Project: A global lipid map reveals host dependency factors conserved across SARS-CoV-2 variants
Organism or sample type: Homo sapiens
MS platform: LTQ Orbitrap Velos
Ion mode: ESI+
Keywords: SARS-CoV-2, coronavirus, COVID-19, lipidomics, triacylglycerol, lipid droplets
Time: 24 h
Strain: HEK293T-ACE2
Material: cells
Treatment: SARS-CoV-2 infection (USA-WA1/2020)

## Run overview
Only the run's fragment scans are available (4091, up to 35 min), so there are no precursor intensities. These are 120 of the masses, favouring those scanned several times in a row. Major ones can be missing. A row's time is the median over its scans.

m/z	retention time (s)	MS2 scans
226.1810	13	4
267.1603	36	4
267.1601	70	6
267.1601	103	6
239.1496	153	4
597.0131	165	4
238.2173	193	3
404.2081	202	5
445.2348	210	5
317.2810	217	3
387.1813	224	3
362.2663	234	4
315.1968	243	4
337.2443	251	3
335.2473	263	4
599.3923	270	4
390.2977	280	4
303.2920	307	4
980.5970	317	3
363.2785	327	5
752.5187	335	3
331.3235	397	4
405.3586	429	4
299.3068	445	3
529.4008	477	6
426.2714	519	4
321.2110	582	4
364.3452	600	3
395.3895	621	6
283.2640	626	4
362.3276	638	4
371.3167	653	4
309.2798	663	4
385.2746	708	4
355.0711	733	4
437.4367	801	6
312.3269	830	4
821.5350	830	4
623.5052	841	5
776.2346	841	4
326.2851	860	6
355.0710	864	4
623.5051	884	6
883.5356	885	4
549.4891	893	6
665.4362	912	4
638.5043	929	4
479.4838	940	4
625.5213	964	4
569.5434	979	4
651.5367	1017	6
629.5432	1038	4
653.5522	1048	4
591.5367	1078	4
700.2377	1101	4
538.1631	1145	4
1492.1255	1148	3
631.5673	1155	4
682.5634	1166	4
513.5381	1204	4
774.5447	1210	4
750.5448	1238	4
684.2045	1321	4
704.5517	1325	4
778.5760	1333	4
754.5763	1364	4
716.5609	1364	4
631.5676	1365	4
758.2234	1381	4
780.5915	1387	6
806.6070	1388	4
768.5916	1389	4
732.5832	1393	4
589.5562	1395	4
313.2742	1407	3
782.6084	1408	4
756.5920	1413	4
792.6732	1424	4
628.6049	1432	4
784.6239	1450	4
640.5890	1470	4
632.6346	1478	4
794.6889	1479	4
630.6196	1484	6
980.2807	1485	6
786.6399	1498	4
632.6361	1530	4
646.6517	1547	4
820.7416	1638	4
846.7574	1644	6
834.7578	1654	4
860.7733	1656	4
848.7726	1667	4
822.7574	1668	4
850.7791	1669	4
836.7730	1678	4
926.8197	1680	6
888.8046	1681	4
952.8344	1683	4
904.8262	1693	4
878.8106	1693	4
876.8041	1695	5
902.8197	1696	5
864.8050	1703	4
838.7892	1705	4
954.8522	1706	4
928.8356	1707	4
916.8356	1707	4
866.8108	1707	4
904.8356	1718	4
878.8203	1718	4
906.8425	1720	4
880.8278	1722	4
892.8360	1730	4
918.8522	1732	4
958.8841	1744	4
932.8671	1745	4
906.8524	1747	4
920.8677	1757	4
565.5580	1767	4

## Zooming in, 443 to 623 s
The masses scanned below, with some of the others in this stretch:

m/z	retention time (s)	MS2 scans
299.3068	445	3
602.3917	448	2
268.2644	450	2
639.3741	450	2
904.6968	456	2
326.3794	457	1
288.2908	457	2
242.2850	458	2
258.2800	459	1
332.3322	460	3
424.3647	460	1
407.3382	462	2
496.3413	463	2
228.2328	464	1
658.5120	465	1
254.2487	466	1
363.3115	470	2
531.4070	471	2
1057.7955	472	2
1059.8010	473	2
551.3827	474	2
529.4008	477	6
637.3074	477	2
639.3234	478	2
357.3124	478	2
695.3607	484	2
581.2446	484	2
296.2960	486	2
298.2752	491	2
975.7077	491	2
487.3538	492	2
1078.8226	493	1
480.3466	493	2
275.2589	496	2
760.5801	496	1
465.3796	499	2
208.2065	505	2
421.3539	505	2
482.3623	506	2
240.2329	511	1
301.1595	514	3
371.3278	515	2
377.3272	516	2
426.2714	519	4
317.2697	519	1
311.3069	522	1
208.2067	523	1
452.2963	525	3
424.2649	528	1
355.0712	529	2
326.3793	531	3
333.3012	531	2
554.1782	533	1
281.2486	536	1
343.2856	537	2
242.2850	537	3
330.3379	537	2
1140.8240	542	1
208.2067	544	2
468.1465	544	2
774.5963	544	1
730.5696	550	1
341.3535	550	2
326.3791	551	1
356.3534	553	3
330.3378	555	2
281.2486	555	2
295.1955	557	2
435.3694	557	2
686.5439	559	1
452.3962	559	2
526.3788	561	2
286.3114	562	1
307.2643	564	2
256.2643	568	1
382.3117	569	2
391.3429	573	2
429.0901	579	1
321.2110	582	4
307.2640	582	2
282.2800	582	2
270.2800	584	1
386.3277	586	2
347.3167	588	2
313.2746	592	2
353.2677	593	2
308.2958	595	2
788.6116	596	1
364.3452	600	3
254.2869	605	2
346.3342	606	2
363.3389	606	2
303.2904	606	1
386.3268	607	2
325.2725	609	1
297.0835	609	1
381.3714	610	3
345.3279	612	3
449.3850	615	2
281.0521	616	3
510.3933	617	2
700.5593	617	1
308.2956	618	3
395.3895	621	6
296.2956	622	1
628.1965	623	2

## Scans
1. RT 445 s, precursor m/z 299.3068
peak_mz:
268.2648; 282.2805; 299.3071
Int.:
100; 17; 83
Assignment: C18H39N2O+; most likely C18H38N2O as [M+H]+. No structure assigned.
Candidates for C18H38N2O [M+H]+, with the chance of each:
- 0.39 N-[3-(methylamino)propyl]tetradecanamide, CCCCCCCCCCCCCC(=O)NCCCNC
- 0.61 other
Peak assignments:
- 268.2648 C17H34NO+
- 282.2805 C18H36NO+
- 299.3071 C18H39N2O+ (precursor)

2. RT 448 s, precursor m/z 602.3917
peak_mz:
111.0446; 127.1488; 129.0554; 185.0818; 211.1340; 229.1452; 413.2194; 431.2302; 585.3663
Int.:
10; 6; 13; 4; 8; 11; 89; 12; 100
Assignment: Ion C31H56NO10+; neutral C31H52O10, RDBE 6; structure open.
Peak assignments:
- 111.0446 C6H7O2+
- 127.1488 C9H19+
- 129.0554 C6H9O3+
- 185.0818 C9H13O4+
- 211.1340 C12H19O3+
- 229.1452 C12H21O4+
- 413.2194 C21H33O8+
- 431.2302 C21H35O9+
- 585.3663 C31H53O10+

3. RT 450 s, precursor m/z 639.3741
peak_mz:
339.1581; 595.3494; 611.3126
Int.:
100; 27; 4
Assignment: Ranked ion formulas (unconfirmed): C32H56NaO11+, score 0.17. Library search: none.

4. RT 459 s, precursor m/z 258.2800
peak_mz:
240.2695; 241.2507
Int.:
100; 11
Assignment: The ion is C16H36NO+.
Candidates for C16H35NO [M+H]+, with the chance of each:
- 0.17 16-aminohexadecan-1-ol, NCCCCCCCCCCCCCCCCO
- 0.07 1-aminohexadecan-2-ol, CCCCCCCCCCCCCCC(O)CN
- 0.76 other
Peak assignments:
- 240.2695 C16H34N+

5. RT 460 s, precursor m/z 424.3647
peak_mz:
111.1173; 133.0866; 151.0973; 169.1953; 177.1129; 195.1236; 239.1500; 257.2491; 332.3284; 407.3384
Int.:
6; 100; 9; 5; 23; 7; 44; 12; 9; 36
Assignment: Likely Laureth-5, CCCCCCCCCCCCOCCOCCOCCOCCOCCO or a close isomer (C22H46O6, [M+NH4]+). Class: Organooxygen compounds.
Peak assignments:
- 111.1173 C8H15+
- 151.0973 C6H15O4+
- 169.1953 C12H25+
- 195.1236 C8H19O5+
- 239.1500 C10H23O6+
- 407.3384 C22H47O6+

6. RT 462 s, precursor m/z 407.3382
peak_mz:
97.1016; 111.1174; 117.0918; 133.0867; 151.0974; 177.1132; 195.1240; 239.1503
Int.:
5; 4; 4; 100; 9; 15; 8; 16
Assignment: Elutes with scan 5, and the two masses fit one molecule, C22H46O6, as [M+NH4]+ there and [M+H]+ here. C22H46O6, [M+H]+: Laureth-5 or an isomer (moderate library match). CCCCCCCCCCCCOCCOCCOCCOCCOCCO Chain, branch and double-bond positions are not determined. Class: Organic oxygen compounds / Organooxygen compounds.
Peak assignments:
- 97.1016 C7H13+
- 111.1174 C8H15+
- 117.0918 C6H13O2+
- 151.0974 C6H15O4+
- 195.1240 C8H19O5+
- 239.1503 C10H23O6+

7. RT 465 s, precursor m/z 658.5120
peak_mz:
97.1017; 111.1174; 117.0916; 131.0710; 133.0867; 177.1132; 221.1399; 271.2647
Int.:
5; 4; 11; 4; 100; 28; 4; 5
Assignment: C33H72NO11+; most likely C33H68O11 as [M+NH4]+. No structure assigned. Class: Organooxygen compounds.
Candidates for C33H68O11 [M+NH4]+, with the chance of each:
- 0.24 CC(C)CCCCCCCCCCOCCOCCOCCOCCOCCOCCOCCOCCOCCOCCO
- 0.20 C13-Alcohol-10-ethoxylate, CCCCCCCCCCCCCOCCOCCOCCOCCOCCOCCOCCOCCOCCOCCO
- 0.56 other
Peak assignments:
- 97.1017 C7H13+
- 111.1174 C8H15+
- 117.0916 C6H13O2+
- 131.0710 C6H11O3+
- 133.0867 C6H13O3+
- 177.1132 C8H17O4+
- 221.1399 C10H21O5+
- 271.2647 C17H35O2+

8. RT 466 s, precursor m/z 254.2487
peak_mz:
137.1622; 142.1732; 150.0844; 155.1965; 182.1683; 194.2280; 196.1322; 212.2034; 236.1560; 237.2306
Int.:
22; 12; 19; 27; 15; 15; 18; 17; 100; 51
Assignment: Tentative composition C16H32NO+. Some main peaks are unassigned, so the spectrum may be mixed.

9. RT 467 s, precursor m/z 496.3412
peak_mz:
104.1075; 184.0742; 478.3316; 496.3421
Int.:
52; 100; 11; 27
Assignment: LPC 16:0, C24H50NO7P, [M+H]+; lysophosphatidylcholine by its class-specific fragments. Branching and the place of the chain on the backbone are not determined.
Peak assignments:
- 104.1075 C5H14NO+
- 184.0742 C5H15NO4P+
- 478.3316 C24H49NO6P+
- 496.3421 C24H51NO7P+ (precursor)

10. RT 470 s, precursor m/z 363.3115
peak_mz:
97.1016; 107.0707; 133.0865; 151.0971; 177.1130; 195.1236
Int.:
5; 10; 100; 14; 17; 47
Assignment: [M+H]+, C20H42O5, CCCCCCCCCCCCOCCOCCOCCOCCO, 3,6,9,12-Tetraoxatetracosan-1-ol [level 2] Branching and double-bond position are not determined by this spectrum.
Peak assignments:
- 151.0971 C6H15O4+
- 195.1236 C8H19O5+

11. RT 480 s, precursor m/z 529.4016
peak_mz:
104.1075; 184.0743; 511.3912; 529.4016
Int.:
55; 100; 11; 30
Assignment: The ion is best explained as C32H53N2O4+.
Peak assignments:
- 104.1075 C5H14NO+
- 511.3912 C32H51N2O3+
- 529.4016 C32H53N2O4+ (precursor)

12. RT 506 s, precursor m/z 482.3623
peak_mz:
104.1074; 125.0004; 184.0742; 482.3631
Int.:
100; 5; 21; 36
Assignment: Likely the lipid LPC O-16:0 (C24H52NO6P, [M+H]+).
Peak assignments:
- 104.1074 C5H14NO+
- 125.0004 C2H6O4P+
- 184.0742 C5H15NO4P+
- 482.3631 C24H53NO6P+ (precursor)

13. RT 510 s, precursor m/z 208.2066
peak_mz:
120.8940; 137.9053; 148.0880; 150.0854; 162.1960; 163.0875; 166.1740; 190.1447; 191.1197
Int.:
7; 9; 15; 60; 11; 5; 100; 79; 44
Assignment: Tentative composition C14H26N+. Some main peaks are unassigned, so the spectrum may be mixed.

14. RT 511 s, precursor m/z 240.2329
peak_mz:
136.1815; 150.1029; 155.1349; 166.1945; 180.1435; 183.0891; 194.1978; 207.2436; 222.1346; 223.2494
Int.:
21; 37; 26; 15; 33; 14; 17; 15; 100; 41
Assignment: Tentative composition C15H30NO+. Some main peaks are unassigned, so the spectrum may be mixed.

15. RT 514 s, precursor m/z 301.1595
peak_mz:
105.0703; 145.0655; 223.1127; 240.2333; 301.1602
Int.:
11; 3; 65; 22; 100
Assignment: Tentative composition C22H21O+.
Peak assignments:
- 105.0703 C8H9+
- 145.0655 C10H9O+
- 223.1127 C16H15O+
- 301.1602 C22H21O+ (precursor)

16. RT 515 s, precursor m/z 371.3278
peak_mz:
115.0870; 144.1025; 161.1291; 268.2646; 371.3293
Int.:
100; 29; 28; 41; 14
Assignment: The ion is C21H43N2O3+. Class: Carboxylic acids and derivatives.
Peak assignments:
- 115.0870 C5H11N2O+
- 144.1025 C7H14NO2+
- 161.1291 C7H17N2O2+
- 268.2646 C17H34NO+
- 371.3293 C21H43N2O3+ (precursor)

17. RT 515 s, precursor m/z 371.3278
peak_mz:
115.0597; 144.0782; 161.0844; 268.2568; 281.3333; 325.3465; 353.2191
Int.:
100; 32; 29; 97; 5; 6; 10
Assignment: The ion is C21H43N2O3+. This scan alone may not settle the call. Some main peaks are unassigned, so the spectrum may be mixed.

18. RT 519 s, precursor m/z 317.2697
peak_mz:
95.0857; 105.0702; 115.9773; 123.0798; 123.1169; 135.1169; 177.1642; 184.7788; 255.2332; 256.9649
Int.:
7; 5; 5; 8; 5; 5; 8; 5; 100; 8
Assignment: The ion is C18H37O4+.
Candidates for C18H36O4 [M+H]+, with the chance of each:
- 0.29 2-(2-hydroxyethoxy)ethyl tetradecanoate, CCCCCCCCCCCCCC(=O)OCCOCCO
- 0.05 9,10-Dihydroxystearic acid, CCCCCCCCC(O)C(O)CCCCCCCC(=O)O
- 0.66 other
Peak assignments:
- 95.0857 C7H11+
- 105.0702 C8H9+
- 123.1169 C9H15+
- 135.1169 C10H15+
- 255.2332 C16H31O2+

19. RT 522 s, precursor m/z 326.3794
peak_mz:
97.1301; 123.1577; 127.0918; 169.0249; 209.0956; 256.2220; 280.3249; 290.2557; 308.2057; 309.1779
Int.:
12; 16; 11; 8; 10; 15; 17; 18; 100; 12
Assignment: Tentative composition C22H48N+. Some main peaks are unassigned, so the spectrum may be mixed.

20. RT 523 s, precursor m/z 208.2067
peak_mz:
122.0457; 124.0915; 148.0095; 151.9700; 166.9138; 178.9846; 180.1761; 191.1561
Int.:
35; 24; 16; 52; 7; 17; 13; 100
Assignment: C14H26N+; most likely C14H25N as [M+H]+. No structure assigned. Some main peaks are unassigned, so the spectrum may be mixed.

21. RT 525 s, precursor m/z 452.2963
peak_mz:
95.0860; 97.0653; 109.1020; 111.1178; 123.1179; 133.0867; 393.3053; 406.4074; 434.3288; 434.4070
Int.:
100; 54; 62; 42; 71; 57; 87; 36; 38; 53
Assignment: Small ions: 133.0867 C6H13O3+, 123.1179 C9H15+, 111.1178 C8H15+, 109.1020 C8H13+, 97.0653 C6H9O+, 95.0860 C7H11+. Often a marker: 133.0867 (polyethylene glycol unit); isomers are possible. Formula: undetermined. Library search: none.

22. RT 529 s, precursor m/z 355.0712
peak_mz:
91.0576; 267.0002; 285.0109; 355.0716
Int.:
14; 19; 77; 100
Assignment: Likely siloxane background ion.

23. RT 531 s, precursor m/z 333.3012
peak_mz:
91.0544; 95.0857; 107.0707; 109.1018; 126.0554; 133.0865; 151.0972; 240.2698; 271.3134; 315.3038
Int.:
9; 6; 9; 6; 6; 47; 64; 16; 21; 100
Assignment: The ion is C19H41O4+.

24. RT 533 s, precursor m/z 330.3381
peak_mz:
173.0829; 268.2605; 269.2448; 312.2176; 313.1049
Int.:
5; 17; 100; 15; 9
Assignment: Tentative composition C20H44NO2+. This scan alone may not settle the call. Some main peaks are unassigned, so the spectrum may be mixed.

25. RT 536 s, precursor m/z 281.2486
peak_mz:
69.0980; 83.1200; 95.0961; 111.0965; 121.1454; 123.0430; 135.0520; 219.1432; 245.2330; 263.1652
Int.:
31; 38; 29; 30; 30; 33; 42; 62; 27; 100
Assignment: Tentative composition C18H33O2+. Some main peaks are unassigned, so the spectrum may be mixed.

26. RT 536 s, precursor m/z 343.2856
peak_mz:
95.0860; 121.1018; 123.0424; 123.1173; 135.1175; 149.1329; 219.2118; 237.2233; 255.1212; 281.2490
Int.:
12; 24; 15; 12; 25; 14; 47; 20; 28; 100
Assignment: [M+H]+ of C20H38O4; a weak lead is 2-(2-hydroxyethoxy)ethyl (Z)-hexadec-9-enoate, CCCCCCC=CCCCCCCCC(=O)OCCOCCO or something close to it. Class: Fatty Acyls.
Peak assignments:
- 95.0860 C7H11+
- 121.1018 C9H13+
- 123.1173 C9H15+
- 135.1175 C10H15+
- 149.1329 C11H17+
- 237.2233 C16H29O+
- 281.2490 C18H33O2+

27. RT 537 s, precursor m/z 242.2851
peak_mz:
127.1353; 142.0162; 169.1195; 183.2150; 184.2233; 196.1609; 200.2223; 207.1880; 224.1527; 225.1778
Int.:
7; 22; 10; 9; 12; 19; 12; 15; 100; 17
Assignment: Tentative composition C16H36N+. Some main peaks are unassigned, so the spectrum may be mixed.

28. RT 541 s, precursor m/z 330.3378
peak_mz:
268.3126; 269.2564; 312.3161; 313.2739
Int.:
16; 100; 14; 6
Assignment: Tentative composition C20H44NO2+. Some main peaks are unassigned, so the spectrum may be mixed.

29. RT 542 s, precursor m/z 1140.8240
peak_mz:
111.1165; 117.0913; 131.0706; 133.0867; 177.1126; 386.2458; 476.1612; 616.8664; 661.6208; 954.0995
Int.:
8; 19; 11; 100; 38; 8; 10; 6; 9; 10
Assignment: C56H118NO21+; most likely C56H114O21 as [M+NH4]+. No structure assigned.
Candidates for C56H114O21 [M+NH4]+, with the chance of each:
- 0.52 Polyethylene glycol cetyl ether, CCCCCCCCCCCCCCCCOCCOCCOCCOCCOCCOCCOCCOCCOCCOCCOCCOCCOCCOCCOCCOCCOCCOCCOCCOCCO
- 0.03 CC(C)CCCCCCCCCCCCCOCCOCCOCCOCCOCCOCCOCCOCCOCCOCCOCCOCCOCCOCCOCCOCCOCCOCCOCCOCCO
- 0.45 other
Peak assignments:
- 111.1165 C8H15+
- 117.0913 C6H13O2+
- 131.0706 C6H11O3+
- 133.0867 C6H13O3+
- 177.1126 C8H17O4+
- 476.1612 C16H30NO15+

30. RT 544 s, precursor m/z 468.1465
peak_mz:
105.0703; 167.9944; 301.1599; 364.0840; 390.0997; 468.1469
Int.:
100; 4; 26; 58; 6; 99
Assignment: Tentative composition C29H26NOS2+.
Peak assignments:
- 105.0703 C8H9+
- 167.9944 C7H6NS2+
- 301.1599 C22H21O+
- 364.0840 C21H18NOS2+
- 390.0997 C23H20NOS2+
- 468.1469 C29H26NOS2+ (precursor)

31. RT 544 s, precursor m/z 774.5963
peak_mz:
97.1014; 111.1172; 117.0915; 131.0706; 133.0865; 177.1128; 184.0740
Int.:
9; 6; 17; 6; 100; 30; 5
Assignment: C39H84NO13+; most likely C39H80O13 as [M+NH4]+. No structure assigned. Class: Organooxygen compounds.
Candidates for C39H80O13 [M+NH4]+, with the chance of each:
- 0.48 CCCCCCCCCCCCCCCOCCOCCOCCOCCOCCOCCOCCOCCOCCOCCOCCOCCO
- 0.52 other
Peak assignments:
- 97.1014 C7H13+
- 111.1172 C8H15+
- 117.0915 C6H13O2+
- 131.0706 C6H11O3+
- 133.0865 C6H13O3+
- 177.1128 C8H17O4+

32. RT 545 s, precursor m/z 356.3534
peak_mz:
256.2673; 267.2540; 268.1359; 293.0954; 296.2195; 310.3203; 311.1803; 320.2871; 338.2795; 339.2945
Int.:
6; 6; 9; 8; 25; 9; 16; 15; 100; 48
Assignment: Tentative composition C22H46NO2+. Some main peaks are unassigned, so the spectrum may be mixed.

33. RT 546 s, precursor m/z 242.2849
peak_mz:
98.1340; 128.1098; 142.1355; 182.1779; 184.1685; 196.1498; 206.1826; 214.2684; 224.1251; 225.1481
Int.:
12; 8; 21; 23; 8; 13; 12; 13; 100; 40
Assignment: Tentative composition C16H36N+. Some main peaks are unassigned, so the spectrum may be mixed.

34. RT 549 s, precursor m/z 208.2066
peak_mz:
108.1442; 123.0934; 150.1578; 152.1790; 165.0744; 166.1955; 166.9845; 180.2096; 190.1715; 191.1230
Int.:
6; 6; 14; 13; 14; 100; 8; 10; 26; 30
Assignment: Tentative composition C14H26N+. Some main peaks are unassigned, so the spectrum may be mixed.

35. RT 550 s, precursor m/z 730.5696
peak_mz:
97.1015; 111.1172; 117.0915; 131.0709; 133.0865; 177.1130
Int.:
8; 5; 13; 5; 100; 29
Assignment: C37H80NO12+; most likely C37H76O12 as [M+NH4]+. No structure assigned. Class: Organooxygen compounds.
Candidates for C37H76O12 [M+NH4]+, with the chance of each:
- 0.51 CCCCCCCCCCCCCCCOCCOCCOCCOCCOCCOCCOCCOCCOCCOCCOCCO
- 0.49 other
Peak assignments:
- 97.1015 C7H13+
- 111.1172 C8H15+
- 117.0915 C6H13O2+
- 131.0709 C6H11O3+
- 133.0865 C6H13O3+
- 177.1130 C8H17O4+

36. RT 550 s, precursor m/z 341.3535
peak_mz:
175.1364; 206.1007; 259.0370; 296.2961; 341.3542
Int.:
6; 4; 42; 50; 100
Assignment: [M+H]+ of C21H44N2O; a weak lead is N-[3-(dimethylamino)propyl]hexadecanamide, CCCCCCCCCCCCCCCC(=O)NCCCN(C)C or something close to it. Class: Fatty Acyls.
Peak assignments:
- 296.2961 C19H38NO+
- 341.3542 C21H45N2O+ (precursor)

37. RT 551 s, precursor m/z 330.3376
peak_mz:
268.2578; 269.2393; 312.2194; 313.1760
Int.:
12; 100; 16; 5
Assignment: Tentative composition C20H44NO2+. Some main peaks are unassigned, so the spectrum may be mixed.

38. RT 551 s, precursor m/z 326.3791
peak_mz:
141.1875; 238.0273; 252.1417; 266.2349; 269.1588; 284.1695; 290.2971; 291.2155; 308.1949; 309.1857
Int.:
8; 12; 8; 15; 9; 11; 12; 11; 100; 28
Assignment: Tentative composition C22H48N+. Some main peaks are unassigned, so the spectrum may be mixed.

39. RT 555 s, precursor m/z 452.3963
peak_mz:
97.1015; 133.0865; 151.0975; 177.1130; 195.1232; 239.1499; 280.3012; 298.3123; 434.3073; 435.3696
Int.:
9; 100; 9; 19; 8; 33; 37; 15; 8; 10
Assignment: [M+NH4]+ of C24H50O6; a weak lead is CCCCCCCCCCCCCCOCCOCCOCCOCCOCCO or something close to it. Class: Organooxygen compounds.
Peak assignments:
- 97.1015 C7H13+
- 151.0975 C6H15O4+
- 195.1232 C8H19O5+
- 239.1499 C10H23O6+
- 435.3696 C24H51O6+

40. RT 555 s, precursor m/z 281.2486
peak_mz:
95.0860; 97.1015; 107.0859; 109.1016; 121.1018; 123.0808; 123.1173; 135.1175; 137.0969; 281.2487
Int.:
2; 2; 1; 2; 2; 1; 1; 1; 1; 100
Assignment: The ion is C18H33O2+.
Peak assignments:
- 95.0860 C7H11+
- 97.1015 C7H13+
- 107.0859 C8H11+
- 109.1016 C8H13+
- 121.1018 C9H13+
- 123.0808 C8H11O+
- 123.1173 C9H15+
- 135.1175 C10H15+
- 137.0969 C9H13O+
- 281.2487 C18H33O2+ (precursor)

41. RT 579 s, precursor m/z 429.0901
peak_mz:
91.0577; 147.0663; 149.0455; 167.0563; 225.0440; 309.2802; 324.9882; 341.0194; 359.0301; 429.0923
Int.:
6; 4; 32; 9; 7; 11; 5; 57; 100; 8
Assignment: Likely siloxane background ion.

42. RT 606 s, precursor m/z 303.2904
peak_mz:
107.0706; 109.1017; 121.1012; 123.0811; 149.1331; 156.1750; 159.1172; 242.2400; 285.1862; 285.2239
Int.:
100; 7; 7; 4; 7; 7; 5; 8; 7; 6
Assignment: C18H39O3+; most likely C18H38O3 as [M+H]+. No structure assigned.
Candidates for C18H38O3 [M+H]+, with the chance of each:
- 0.38 2-(2-tetradecoxyethoxy)ethanol, CCCCCCCCCCCCCCOCCOCCO
- 0.62 other
Peak assignments:
- 107.0706 C4H11O3+
- 109.1017 C8H13+
- 121.1012 C9H13+
- 149.1331 C11H17+

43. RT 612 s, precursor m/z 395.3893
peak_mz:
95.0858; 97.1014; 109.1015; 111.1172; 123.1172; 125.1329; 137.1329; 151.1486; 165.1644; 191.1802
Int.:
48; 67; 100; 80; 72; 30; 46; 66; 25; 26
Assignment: C26H51O2+; most likely C26H50O2 as [M+H]+. No structure assigned.
Peak assignments:
- 95.0858 C7H11+
- 97.1014 C7H13+
- 109.1015 C8H13+
- 111.1172 C8H15+
- 123.1172 C9H15+
- 125.1329 C9H17+
- 137.1329 C10H17+
- 151.1486 C11H19+
- 165.1644 C12H21+
- 191.1802 C14H23+

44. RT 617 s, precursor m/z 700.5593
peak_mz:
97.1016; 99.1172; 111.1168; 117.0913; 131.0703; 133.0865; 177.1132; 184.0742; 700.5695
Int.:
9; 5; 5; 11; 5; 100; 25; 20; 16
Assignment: C36H78NO11+; most likely C36H74O11 as [M+NH4]+. No structure assigned. Class: Organooxygen compounds.
Candidates for C36H74O11 [M+NH4]+, with the chance of each:
- 0.50 CCCCCCCCCCCCCCCCOCCOCCOCCOCCOCCOCCOCCOCCOCCOCCO
- 0.50 other
Peak assignments:
- 97.1016 C7H13+
- 99.1172 C7H15+
- 111.1168 C8H15+
- 117.0913 C6H13O2+
- 131.0703 C6H11O3+
- 133.0865 C6H13O3+
- 177.1132 C8H17O4+

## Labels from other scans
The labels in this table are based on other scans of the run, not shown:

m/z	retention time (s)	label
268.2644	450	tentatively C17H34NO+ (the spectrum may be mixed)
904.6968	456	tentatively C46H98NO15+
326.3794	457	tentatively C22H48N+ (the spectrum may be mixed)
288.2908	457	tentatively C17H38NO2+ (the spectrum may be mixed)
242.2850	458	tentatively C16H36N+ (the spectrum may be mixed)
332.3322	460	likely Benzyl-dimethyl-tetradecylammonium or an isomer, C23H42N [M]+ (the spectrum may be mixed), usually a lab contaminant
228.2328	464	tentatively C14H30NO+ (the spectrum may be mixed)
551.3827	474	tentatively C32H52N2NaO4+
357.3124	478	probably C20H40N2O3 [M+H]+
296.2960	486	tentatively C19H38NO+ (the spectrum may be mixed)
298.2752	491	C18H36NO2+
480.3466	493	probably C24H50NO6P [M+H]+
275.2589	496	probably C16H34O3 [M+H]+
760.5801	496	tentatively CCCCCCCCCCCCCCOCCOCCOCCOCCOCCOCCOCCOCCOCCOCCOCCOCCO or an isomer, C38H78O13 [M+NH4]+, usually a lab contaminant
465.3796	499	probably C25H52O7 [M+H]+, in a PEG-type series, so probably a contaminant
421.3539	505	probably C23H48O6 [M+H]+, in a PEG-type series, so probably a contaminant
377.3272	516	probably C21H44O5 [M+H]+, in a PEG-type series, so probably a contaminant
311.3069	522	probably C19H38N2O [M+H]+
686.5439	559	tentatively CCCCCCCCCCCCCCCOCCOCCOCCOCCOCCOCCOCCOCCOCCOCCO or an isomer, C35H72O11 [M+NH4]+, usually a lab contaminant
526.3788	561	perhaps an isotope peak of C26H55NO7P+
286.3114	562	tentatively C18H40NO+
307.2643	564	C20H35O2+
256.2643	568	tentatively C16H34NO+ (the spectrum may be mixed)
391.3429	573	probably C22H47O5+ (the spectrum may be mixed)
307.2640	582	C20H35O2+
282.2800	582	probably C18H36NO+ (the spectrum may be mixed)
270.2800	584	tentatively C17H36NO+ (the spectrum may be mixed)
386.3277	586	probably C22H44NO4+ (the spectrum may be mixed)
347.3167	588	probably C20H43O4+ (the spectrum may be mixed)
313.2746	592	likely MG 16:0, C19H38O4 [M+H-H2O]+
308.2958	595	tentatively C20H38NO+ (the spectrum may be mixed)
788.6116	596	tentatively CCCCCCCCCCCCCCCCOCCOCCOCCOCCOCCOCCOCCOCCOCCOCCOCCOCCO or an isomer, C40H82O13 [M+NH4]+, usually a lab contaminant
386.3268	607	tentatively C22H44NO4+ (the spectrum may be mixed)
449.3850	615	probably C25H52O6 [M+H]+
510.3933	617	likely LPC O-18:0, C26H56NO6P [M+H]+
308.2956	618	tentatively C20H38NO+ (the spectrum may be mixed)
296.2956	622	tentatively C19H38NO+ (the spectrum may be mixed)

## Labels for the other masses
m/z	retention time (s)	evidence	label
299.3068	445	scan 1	probably C18H38N2O [M+H]+
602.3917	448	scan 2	C31H56NO10+
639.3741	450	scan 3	unknown
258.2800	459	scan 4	C16H36NO+
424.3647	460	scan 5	likely Laureth-5 or an isomer, C22H46O6 [M+NH4]+, usually a lab contaminant
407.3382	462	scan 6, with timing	probably [M+H]+ of the molecule that gives 424.3647 (likely Laureth-5 or an isomer), usually a lab contaminant
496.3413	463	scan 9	LPC 16:0, C24H50NO7P [M+H]+
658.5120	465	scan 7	probably C33H68O11 [M+NH4]+
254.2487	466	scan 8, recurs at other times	tentatively C16H32NO+ (the spectrum may be mixed) (perhaps background, or a peak's tail)
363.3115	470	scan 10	putatively 3,6,9,12-Tetraoxatetracosan-1-ol or an isomer, C20H42O5 [M+H]+, usually a lab contaminant
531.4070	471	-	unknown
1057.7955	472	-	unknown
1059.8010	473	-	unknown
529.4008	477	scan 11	C32H53N2O4+
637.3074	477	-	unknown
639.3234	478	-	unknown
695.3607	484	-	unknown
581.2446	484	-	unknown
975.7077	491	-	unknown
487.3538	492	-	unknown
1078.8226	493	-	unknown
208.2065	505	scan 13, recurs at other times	tentatively C14H26N+ (the spectrum may be mixed) (perhaps background, or a peak's tail)
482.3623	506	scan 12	likely LPC O-16:0, C24H52NO6P [M+H]+
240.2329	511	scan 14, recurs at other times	tentatively C15H30NO+ (the spectrum may be mixed) (perhaps background, or a peak's tail)
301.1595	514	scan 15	tentatively C22H21O+
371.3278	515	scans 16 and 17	C21H43N2O3+
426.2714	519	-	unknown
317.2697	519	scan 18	C18H37O4+
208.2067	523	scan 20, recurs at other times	probably C14H25N [M+H]+ (the spectrum may be mixed) (perhaps background, or a peak's tail)
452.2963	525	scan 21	unknown
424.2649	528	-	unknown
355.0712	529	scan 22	probably a siloxane background ion
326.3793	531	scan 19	tentatively C22H48N+ (the spectrum may be mixed)
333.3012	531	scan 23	probably C19H41O4+, in a PEG-type series, so probably a contaminant
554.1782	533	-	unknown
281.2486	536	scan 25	tentatively C18H33O2+ (the spectrum may be mixed)
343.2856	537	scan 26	tentatively 2-(2-hydroxyethoxy)ethyl (Z)-hexadec-9-enoate or an isomer, C20H38O4 [M+H]+, usually a lab contaminant
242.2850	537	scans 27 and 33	tentatively C16H36N+ (the spectrum may be mixed)
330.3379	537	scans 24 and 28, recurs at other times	tentatively C20H44NO2+ (the spectrum may be mixed) (perhaps background, or a peak's tail)
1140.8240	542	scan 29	probably C56H114O21 [M+NH4]+
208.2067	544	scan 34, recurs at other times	tentatively C14H26N+ (the spectrum may be mixed) (perhaps background, or a peak's tail)
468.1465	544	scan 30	tentatively C29H26NOS2+
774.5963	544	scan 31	probably C39H80O13 [M+NH4]+
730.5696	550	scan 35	probably C37H76O12 [M+NH4]+
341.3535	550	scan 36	tentatively N-[3-(dimethylamino)propyl]hexadecanamide or an isomer, C21H44N2O [M+H]+, usually a lab contaminant
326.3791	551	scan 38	tentatively C22H48N+ (the spectrum may be mixed)
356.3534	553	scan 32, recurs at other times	tentatively C22H46NO2+ (the spectrum may be mixed) (perhaps background, or a peak's tail)
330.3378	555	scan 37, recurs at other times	tentatively C20H44NO2+ (the spectrum may be mixed) (perhaps background, or a peak's tail)
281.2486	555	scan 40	C18H33O2+
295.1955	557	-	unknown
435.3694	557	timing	probably [M+H]+ of the molecule that gives 452.3962 (tentatively CCCCCCCCCCCCCCOCCOCCOCCOCCOCCO or an isomer), usually a lab contaminant
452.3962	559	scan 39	tentatively CCCCCCCCCCCCCCOCCOCCOCCOCCOCCO or an isomer, C24H50O6 [M+NH4]+, usually a lab contaminant
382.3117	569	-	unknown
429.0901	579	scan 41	probably a siloxane background ion
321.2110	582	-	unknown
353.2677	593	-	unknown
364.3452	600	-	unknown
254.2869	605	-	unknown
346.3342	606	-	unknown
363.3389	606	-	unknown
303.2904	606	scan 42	probably C18H38O3 [M+H]+
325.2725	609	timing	probably [M+Na]+ of the molecule that gives 303.2904 (C18H38O3)
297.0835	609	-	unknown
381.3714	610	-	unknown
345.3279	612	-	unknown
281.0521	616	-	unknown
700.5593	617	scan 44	probably C36H74O11 [M+NH4]+
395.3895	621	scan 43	probably C26H50O2 [M+H]+
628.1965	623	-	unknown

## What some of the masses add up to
- At 460 s, 2 masses probably come from one molecule, likely Laureth-5 or an isomer (C22H46O6), usually a lab contaminant: 424.3647 [M+NH4]+ and 407.3382 [M+H]+.
- At 559 s, 2 masses probably come from one molecule, tentatively CCCCCCCCCCCCCCOCCOCCOCCOCCOCCO or an isomer (C24H50O6), usually a lab contaminant: 452.3962 [M+NH4]+ and 435.3694 [M+H]+.
- At 606 s, 2 masses probably come from one molecule, C18H38O3: 303.2904 [M+H]+ and 325.2725 [M+Na]+.